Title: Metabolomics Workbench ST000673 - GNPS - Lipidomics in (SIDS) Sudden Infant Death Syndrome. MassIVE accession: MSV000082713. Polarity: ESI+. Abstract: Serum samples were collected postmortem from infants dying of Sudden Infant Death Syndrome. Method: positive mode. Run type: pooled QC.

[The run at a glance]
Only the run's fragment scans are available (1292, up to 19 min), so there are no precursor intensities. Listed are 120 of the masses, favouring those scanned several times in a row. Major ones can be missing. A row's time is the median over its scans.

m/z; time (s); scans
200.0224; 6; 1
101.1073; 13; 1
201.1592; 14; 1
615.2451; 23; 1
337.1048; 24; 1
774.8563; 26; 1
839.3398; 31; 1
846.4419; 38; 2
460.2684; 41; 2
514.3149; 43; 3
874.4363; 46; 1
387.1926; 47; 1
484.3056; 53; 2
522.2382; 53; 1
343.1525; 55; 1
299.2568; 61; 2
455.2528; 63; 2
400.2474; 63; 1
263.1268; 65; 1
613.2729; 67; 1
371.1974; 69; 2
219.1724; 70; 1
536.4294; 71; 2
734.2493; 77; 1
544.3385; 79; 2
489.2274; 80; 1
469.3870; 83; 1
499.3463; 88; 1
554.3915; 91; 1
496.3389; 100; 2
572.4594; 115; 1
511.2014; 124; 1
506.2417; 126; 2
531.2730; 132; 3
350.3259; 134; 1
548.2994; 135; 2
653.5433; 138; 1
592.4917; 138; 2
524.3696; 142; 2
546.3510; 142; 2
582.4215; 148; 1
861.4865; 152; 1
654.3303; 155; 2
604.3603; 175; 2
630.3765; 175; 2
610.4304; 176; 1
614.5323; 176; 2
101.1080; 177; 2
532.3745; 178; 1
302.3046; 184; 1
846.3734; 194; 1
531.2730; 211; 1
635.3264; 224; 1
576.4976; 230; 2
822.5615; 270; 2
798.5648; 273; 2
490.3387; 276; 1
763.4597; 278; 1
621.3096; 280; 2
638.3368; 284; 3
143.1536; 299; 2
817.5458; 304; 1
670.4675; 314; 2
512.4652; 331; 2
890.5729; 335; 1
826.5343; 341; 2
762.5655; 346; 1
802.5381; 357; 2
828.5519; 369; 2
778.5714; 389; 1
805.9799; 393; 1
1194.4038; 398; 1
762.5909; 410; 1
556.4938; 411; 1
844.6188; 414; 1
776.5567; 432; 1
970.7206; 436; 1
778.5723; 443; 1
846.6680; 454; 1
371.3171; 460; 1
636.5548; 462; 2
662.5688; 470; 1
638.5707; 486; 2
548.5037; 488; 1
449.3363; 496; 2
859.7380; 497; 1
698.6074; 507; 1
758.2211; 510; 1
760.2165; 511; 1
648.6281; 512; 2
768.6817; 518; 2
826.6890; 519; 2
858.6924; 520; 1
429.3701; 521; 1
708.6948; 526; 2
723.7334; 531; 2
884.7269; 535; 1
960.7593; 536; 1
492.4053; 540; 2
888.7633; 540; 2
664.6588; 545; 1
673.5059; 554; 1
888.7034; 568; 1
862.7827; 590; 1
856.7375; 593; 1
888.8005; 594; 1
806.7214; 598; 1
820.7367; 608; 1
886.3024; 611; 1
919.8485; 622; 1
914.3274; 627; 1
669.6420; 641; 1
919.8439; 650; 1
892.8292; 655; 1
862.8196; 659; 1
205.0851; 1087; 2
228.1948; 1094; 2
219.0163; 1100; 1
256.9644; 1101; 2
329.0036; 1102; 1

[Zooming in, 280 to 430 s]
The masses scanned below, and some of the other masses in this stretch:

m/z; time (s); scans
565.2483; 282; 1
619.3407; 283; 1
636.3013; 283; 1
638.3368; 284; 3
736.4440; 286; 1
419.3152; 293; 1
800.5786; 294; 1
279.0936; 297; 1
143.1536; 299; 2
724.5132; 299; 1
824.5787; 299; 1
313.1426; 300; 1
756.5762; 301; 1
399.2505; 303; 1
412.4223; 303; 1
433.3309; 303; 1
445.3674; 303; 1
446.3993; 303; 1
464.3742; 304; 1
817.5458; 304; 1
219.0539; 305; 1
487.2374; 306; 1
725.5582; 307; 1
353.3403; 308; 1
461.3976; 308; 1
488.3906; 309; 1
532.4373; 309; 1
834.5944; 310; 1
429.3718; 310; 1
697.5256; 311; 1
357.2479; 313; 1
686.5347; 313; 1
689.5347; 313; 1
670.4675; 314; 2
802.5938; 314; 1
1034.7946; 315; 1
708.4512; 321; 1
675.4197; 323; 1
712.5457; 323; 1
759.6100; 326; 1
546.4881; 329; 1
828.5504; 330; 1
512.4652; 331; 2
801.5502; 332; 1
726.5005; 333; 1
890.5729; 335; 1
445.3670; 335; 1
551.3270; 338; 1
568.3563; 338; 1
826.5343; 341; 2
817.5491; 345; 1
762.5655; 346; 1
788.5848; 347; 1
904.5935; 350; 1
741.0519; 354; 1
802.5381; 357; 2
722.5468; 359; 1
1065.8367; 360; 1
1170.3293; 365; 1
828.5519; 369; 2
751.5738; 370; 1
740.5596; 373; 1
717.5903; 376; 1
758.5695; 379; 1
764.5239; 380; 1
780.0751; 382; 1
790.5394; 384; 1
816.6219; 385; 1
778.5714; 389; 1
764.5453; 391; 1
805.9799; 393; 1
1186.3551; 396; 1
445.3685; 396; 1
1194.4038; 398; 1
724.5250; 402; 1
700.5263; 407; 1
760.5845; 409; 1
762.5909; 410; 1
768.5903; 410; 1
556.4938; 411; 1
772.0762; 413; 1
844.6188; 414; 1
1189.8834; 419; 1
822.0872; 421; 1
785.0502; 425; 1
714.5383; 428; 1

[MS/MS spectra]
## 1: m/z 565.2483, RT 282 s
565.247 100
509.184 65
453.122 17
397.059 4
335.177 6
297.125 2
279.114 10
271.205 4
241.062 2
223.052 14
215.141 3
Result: Best ion formula, uncertain: C29H43O7P2+. Estimated probability 0.58.
Peaks:
  223.052: C11H12O3P+
  271.205: C19H27O+
  279.114: C15H20O3P+
  335.177: C19H28O3P+
  397.059: C17H19O7P2+ (C12H24 lost)
  453.122: C21H27O7P2+ (C8H16 lost)
  509.184: C25H35O7P2+ (C4H8 lost)
  565.247: C29H43O7P2+ precursor

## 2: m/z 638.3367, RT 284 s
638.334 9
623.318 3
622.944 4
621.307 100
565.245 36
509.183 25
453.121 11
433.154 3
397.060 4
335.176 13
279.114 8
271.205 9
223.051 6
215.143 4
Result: Best ion formula, uncertain: C33H54NO7P2+. Estimated probability 0.59.
Candidates for C33H50O7P2 [M+NH4]+, with the chance of each:
  38% CC(C)(C)c1ccc(OP2OCC3(CO2)COP(=O)(Oc2ccc(C(C)(C)C)cc2C(C)(C)C)OC3)c(C(C)(C)C)c1
  62% other
Peaks:
  215.143: C15H19O+
  223.051: C11H12O3P+
  271.205: C19H27O+
  279.114: C15H20O3P+
  453.121: C21H27O7P2+ (C12H27N lost)
  509.183: C25H35O7P2+ (C8H19N lost)
  565.245: C29H43O7P2+ (C4H11N lost)
  621.307: C33H51O7P2+ (NH3 lost)
  638.334: C33H54NO7P2+ precursor

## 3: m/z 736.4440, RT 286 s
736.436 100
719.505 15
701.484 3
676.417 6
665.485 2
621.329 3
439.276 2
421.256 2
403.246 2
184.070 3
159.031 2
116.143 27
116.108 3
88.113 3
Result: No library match. Formula: undetermined. By mass alone: 116.143 C7H18N+, 116.108 C6H14NO+.

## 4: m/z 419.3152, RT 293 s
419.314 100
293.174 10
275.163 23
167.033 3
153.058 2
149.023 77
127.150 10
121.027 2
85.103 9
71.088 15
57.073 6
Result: [M+H]+ of C26H42O4; probably Diisononyl phthalate, CC(C)CCCCCCOC(=O)c1ccccc1C(=O)OCCCCCCC(C)C or a near isomer. Estimated probability 0.88. Likely class: Benzene and substituted derivatives.
Candidates for C26H42O4 [M+H]+, with the chance of each:
  38% Diisononyl phthalate, CC(C)CCCCCCOC(=O)c1ccccc1C(=O)OCCCCCCC(C)C
  8% Bis(3,5,5-trimethylhexyl) phthalate, CC(CCOC(=O)c1ccccc1C(=O)OCCC(C)CC(C)(C)C)CC(C)(C)C
  54% other
Peaks:
  149.023: C8H5O3+
  167.033: C8H7O4+
  275.163: C17H23O3+ (C9H20O lost)
  293.174: C17H25O4+ (C9H18 lost)
  419.314: C26H43O4+ precursor

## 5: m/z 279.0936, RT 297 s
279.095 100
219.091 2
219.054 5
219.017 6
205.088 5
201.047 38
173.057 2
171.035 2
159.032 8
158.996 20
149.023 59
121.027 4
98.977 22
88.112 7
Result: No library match. Formula: undetermined. Neutral losses: C6H6 to 201.047. By mass alone: 88.112 C5H14N+.

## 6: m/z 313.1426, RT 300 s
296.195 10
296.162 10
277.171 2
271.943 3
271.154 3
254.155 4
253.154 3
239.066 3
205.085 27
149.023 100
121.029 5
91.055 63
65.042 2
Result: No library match. Tentative formulas, best first: C19H21O4+, score 0.92. Top candidate: [M+H]+ of C19H20O4. Under C19H21O4+: fragment formulas: 205.085 C12H13O3+, 149.023 C8H5O3+, 121.029 C7H5O2+, 91.055 C7H7+.

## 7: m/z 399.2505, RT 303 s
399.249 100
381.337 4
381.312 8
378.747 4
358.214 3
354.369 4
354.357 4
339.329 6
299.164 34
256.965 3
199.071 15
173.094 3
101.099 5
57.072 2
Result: Composition C18H40O7P+; not identified further.

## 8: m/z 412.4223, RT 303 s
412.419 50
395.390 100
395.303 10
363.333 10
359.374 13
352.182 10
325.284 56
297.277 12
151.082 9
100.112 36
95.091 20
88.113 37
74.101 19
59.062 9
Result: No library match. Formula: undetermined. By mass alone: 100.112 C6H14N+, 88.113 C5H14N+.

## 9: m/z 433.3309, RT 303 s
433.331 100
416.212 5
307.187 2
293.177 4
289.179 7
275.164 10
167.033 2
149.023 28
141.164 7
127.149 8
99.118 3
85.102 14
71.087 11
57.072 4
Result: Likely formula C27H44O4 ([M+H]+, ion C27H45O4+). Estimated probability 1.00. Likely class: Benzene and substituted derivatives.
Peaks:
  85.102: C6H13+
  141.164: C10H21+
  149.023: C8H5O3+
  167.033: C8H7O4+
  275.164: C17H23O3+ (C10H22O lost)
  289.179: C18H25O3+ (C9H20O lost)
  433.331: C27H45O4+ precursor

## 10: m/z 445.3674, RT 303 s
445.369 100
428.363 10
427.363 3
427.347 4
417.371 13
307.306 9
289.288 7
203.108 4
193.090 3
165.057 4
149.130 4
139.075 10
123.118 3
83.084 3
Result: Best ion formula, uncertain: C29H49O3+. A better scan would help confirm this.

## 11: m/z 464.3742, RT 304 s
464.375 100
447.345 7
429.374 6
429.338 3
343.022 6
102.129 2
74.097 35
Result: Best ion formula, uncertain: C28H50NO4+. A better scan would help confirm this.

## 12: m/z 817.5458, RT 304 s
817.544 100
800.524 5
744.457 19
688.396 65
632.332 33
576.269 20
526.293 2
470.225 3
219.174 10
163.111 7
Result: Best ion formula, uncertain: C48H73N4O7+. A better scan would help confirm this. Estimated probability 0.71.
Peaks:
  163.111: C11H15O+
  219.174: C15H23O+
  470.225: C25H32N3O6+
  576.269: C32H38N3O7+
  632.332: C36H46N3O7+ (C12H27N lost)
  688.396: C40H54N3O7+ (C8H19N lost)
  744.457: C44H62N3O7+ (C4H11N lost)
  800.524: C48H70N3O7+ (NH3 lost)
  817.544: C48H73N4O7+ precursor

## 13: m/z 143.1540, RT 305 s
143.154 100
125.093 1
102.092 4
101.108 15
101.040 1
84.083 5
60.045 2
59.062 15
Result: Best ion formula, uncertain: C8H19N2+. This ion alone may not settle the call.

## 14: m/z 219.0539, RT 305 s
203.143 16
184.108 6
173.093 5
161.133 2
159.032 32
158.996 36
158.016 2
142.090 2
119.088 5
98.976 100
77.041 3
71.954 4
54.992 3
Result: Likely metal adduct ion. Estimated probability 0.60.

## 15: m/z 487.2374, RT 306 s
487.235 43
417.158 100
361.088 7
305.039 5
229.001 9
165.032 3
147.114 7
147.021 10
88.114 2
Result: Likely formula C24H40O6P2 ([M+H]+, ion C24H41O6P2+). Estimated probability 0.77.
Candidates for C24H40O6P2 [M+H]+, with the chance of each:
  20% CC(C)(C)COP1OCC2(CO1)COP(Oc1ccc(C(C)(C)C)cc1C(C)(C)C)OC2 (in silico)
  80% other
Peaks:
  147.021: C5H8O3P+
  229.001: C5H11O6P2+
  417.158: C19H31O6P2+ (C5H10 lost)
  487.235: C24H41O6P2+ precursor

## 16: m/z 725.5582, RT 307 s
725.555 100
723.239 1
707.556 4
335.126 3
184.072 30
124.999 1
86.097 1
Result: Probably SM 36:4;O2, C41H77N2O6P, as [M+H]+. Estimated probability 0.88.
Peaks:
  184.072: C5H15NO4P+
  725.555: C41H78N2O6P+ precursor

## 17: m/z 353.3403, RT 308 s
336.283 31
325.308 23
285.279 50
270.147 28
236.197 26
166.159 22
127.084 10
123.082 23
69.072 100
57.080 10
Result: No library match. Formula: undetermined. Neutral losses: C2H4 to 325.308, C5H8 to 285.279.

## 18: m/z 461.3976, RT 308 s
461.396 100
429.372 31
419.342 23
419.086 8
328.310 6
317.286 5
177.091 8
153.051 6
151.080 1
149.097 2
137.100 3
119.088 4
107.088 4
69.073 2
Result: Composition C30H53O3+; not identified further. A better scan would help confirm this.

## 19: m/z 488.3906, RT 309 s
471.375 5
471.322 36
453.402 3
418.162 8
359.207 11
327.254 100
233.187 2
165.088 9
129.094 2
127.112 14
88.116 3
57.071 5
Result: Best ion formula, uncertain: C27H54NO6+.
Peaks:
  127.112: C8H15O+
  327.254: C19H35O4+ (C8H19NO2 lost)

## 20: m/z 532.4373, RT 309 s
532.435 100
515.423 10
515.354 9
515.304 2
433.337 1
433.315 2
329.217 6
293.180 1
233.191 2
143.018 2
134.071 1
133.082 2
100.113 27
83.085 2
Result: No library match. Formula: undetermined. By mass alone: 100.113 C6H14N+, 83.085 C6H11+.

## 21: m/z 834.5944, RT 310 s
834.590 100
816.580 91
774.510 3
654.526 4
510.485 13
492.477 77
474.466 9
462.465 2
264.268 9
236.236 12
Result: Tentatively the lipid Hex2Cer 32:1;O2 (C44H83NO13, [M+H]+). Estimated probability 0.57.
Peaks:
  236.236: C16H30N+
  264.268: C18H34N+
  474.466: C32H60NO+
  492.477: C32H62NO2+
  510.485: C32H64NO3+
  654.526: C38H72NO7+ (C6H12O6 lost)
  816.580: C44H82NO12+ (H2O lost)
  834.590: C44H84NO13+ precursor

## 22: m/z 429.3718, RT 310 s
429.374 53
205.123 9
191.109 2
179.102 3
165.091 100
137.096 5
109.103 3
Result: Likely formula C29H48O2 ([M+H]+, ion C29H49O2+). Estimated probability 0.84. Likely class: Prenol lipids.
Candidates for C29H48O2 [M+H]+, with the chance of each:
  19% Cc1c(C)c2c(c(C)c1O)CCC(C)(C=CCC(C)CCCC(C)CCCC(C)C)O2
  5% Cc1c(C)c2c(c(C)c1O)CCC(C)(CCCC(C)CCCC(C)CCC1CC1C)O2
  4% C=C(C)C(CCC(C)CCCC(C)C)CCC1(C)CCc2c(C)c(O)c(C)c(C)c2O1
  3% CCCCCCCCCCCCCC=CCC1(C)CCc2c(C)c(O)c(C)c(C)c2O1
  69% other
Peaks:
  137.096: C9H13O+
  165.091: C10H13O2+
  205.123: C13H17O2+
  429.374: C29H49O2+ precursor

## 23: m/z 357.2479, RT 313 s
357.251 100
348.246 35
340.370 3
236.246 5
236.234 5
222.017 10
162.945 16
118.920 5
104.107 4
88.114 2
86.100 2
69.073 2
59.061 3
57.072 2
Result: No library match. Formula: undetermined. By mass alone: 104.107 C5H14NO+, 59.061 C2H7N2+.

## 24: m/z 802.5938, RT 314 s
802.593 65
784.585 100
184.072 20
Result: Probably PC 36:2;O, C44H84NO9P, as [M+H]+. A better scan would help confirm this. Estimated probability 0.74.
Peaks:
  184.072: C5H15NO4P+
  784.585: C44H83NO8P+ (H2O lost)
  802.593: C44H85NO9P+ precursor

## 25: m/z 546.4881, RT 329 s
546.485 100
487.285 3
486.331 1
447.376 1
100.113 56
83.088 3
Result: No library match. Tentative formulas, best first: C35H64NO3+, score 0.59. Top candidate: [M+H]+ of C35H63NO3. By mass alone: 100.113 C6H14N+.

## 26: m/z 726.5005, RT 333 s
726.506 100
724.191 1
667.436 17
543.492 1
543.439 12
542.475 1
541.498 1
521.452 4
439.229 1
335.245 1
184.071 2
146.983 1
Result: Composition C38H74NNaO8P+; not identified further. Estimated probability 0.98. Likely class: Glycerophospholipids.
Peaks:
  521.452: C31H62NaO4+
  542.475: C32H64NO5+ (C6H10NaO3P lost)
  543.492: C33H68O3P+ (C5H6NNaO5 lost)
  726.506: C38H74NNaO8P+ precursor

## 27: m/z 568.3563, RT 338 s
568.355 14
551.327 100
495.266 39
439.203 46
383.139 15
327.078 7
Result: Likely formula C34H47O4P ([M+NH4]+, ion C34H51NO4P+). Estimated probability 0.90.
Candidates for C34H47O4P [M+NH4]+, with the chance of each:
  22% bis(2,4-ditert-butylphenyl) phenyl phosphate, CC(C)(C)c1ccc(OP(=O)(Oc2ccccc2)Oc2ccc(C(C)(C)C)cc2C(C)(C)C)c(C(C)(C)C)c1
  12% CC(C)(C)c1ccc(OP(=O)(Oc2ccc(C(C)(C)C)cc2)Oc2ccc(C(C)(C)C)cc2C(C)(C)C)cc1 (in silico)
  66% other
Peaks:
  327.078: C18H16O4P+
  383.139: C22H24O4P+ (C12H27N lost)
  439.203: C26H32O4P+ (C8H19N lost)
  495.266: C30H40O4P+ (C4H11N lost)
  551.327: C34H48O4P+ (NH3 lost)
  568.355: C34H51NO4P+ precursor

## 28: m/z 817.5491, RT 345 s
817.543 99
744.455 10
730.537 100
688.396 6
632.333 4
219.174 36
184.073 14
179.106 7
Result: Best ion formula, uncertain: C48H73N4O7+. A better scan would help confirm this.

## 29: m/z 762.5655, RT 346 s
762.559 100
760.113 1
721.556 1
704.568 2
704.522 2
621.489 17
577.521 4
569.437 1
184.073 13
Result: Best ion formula, uncertain: C41H81NO9P+.

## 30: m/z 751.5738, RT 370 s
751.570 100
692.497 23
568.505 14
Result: Lipid SM 36:2;O2 (C41H81N2O6P, [M+Na]+); chains and positions are not fixed. Estimated probability 0.90.
Peaks:
  568.505: C36H67NNaO2+ (C5H14NO4P lost)
  692.497: C38H72NNaO6P+ (C3H9N lost)
  751.570: C41H81N2NaO6P+ precursor

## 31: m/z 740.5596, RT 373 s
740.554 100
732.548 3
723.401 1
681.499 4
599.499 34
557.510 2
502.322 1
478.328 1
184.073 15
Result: Best ion formula, uncertain: C42H79NO7P+. A better scan would help confirm this.

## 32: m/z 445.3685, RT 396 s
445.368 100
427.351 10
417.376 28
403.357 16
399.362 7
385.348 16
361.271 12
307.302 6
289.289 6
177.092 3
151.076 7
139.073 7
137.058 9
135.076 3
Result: Composition C29H49O3+; not identified further. A better scan would help confirm this.

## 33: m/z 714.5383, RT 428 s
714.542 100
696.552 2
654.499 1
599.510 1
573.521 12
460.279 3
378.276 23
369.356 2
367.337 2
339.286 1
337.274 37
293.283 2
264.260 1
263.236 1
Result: Best ion formula, uncertain: C40H77NO7P+.
Peaks:
  293.283: C20H37O+
  337.274: C21H37O3+
  367.337: C27H43+
  378.276: C19H41NO4P+
  573.521: C38H69O3+ (C2H8NO4P lost)
  714.542: C40H77NO7P+ precursor

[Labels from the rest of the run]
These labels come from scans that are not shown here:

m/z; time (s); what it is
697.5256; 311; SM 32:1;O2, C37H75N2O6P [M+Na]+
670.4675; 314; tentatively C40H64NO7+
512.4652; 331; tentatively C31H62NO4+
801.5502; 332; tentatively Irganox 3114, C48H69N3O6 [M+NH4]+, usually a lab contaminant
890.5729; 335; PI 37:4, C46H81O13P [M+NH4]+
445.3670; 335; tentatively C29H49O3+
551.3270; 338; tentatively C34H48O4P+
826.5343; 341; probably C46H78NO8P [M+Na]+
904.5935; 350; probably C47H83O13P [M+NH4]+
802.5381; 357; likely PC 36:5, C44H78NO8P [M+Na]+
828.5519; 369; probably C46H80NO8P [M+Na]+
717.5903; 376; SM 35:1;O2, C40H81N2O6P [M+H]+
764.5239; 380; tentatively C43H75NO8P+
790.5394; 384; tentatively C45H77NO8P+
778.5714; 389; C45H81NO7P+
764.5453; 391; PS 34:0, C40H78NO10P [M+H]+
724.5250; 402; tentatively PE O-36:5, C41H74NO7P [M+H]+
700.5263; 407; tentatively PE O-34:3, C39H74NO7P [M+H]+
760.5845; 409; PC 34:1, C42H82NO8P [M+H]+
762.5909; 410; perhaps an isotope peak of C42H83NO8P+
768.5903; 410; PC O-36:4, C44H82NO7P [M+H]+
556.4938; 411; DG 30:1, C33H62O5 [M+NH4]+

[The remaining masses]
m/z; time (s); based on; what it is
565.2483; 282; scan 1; tentatively C29H43O7P2+
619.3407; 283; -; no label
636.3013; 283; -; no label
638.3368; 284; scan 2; tentatively C33H54NO7P2+
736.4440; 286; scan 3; no label
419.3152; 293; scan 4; likely Diisononyl phthalate or an isomer, C26H42O4 [M+H]+, usually a lab contaminant
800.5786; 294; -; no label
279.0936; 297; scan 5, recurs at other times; no label (perhaps background, or a peak's tail)
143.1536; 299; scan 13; tentatively C8H19N2+
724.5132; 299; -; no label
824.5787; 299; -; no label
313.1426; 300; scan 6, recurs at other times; no label (perhaps background, or a peak's tail)
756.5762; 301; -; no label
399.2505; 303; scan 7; probably C18H40O7P+
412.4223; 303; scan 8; no label
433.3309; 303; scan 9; probably C27H44O4 [M+H]+
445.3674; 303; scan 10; tentatively C29H49O3+
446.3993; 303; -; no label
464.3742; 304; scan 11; tentatively C28H50NO4+
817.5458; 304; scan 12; tentatively C48H73N4O7+
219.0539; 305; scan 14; probably a metal adduct ion
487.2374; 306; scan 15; probably C24H40O6P2 [M+H]+
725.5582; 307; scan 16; likely SM 36:4;O2, C41H77N2O6P [M+H]+
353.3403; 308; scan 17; no label
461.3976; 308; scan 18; probably C30H53O3+
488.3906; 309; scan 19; tentatively C27H54NO6+
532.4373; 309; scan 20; no label
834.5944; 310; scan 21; tentatively Hex2Cer 32:1;O2, C44H83NO13 [M+H]+
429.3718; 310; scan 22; probably C29H48O2 [M+H]+
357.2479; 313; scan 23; no label
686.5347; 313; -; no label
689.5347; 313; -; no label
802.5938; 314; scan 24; likely PC 36:2;O, C44H84NO9P [M+H]+
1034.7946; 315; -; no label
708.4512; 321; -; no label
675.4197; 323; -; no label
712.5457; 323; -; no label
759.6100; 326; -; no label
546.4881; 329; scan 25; no label
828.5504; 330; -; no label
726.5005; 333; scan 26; C38H74NNaO8P+
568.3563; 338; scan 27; probably C34H47O4P [M+NH4]+
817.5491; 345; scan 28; tentatively C48H73N4O7+
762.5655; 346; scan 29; tentatively C41H81NO9P+
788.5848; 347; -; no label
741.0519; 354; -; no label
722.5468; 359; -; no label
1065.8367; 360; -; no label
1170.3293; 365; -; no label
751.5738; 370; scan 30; SM 36:2;O2, C41H81N2O6P [M+Na]+
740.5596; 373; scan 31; tentatively C42H79NO7P+
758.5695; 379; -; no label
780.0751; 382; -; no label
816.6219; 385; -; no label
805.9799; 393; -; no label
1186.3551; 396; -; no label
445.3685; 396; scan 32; probably C29H49O3+
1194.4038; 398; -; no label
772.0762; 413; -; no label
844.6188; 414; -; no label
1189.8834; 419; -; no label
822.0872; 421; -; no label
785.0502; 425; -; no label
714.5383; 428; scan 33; tentatively C40H77NO7P+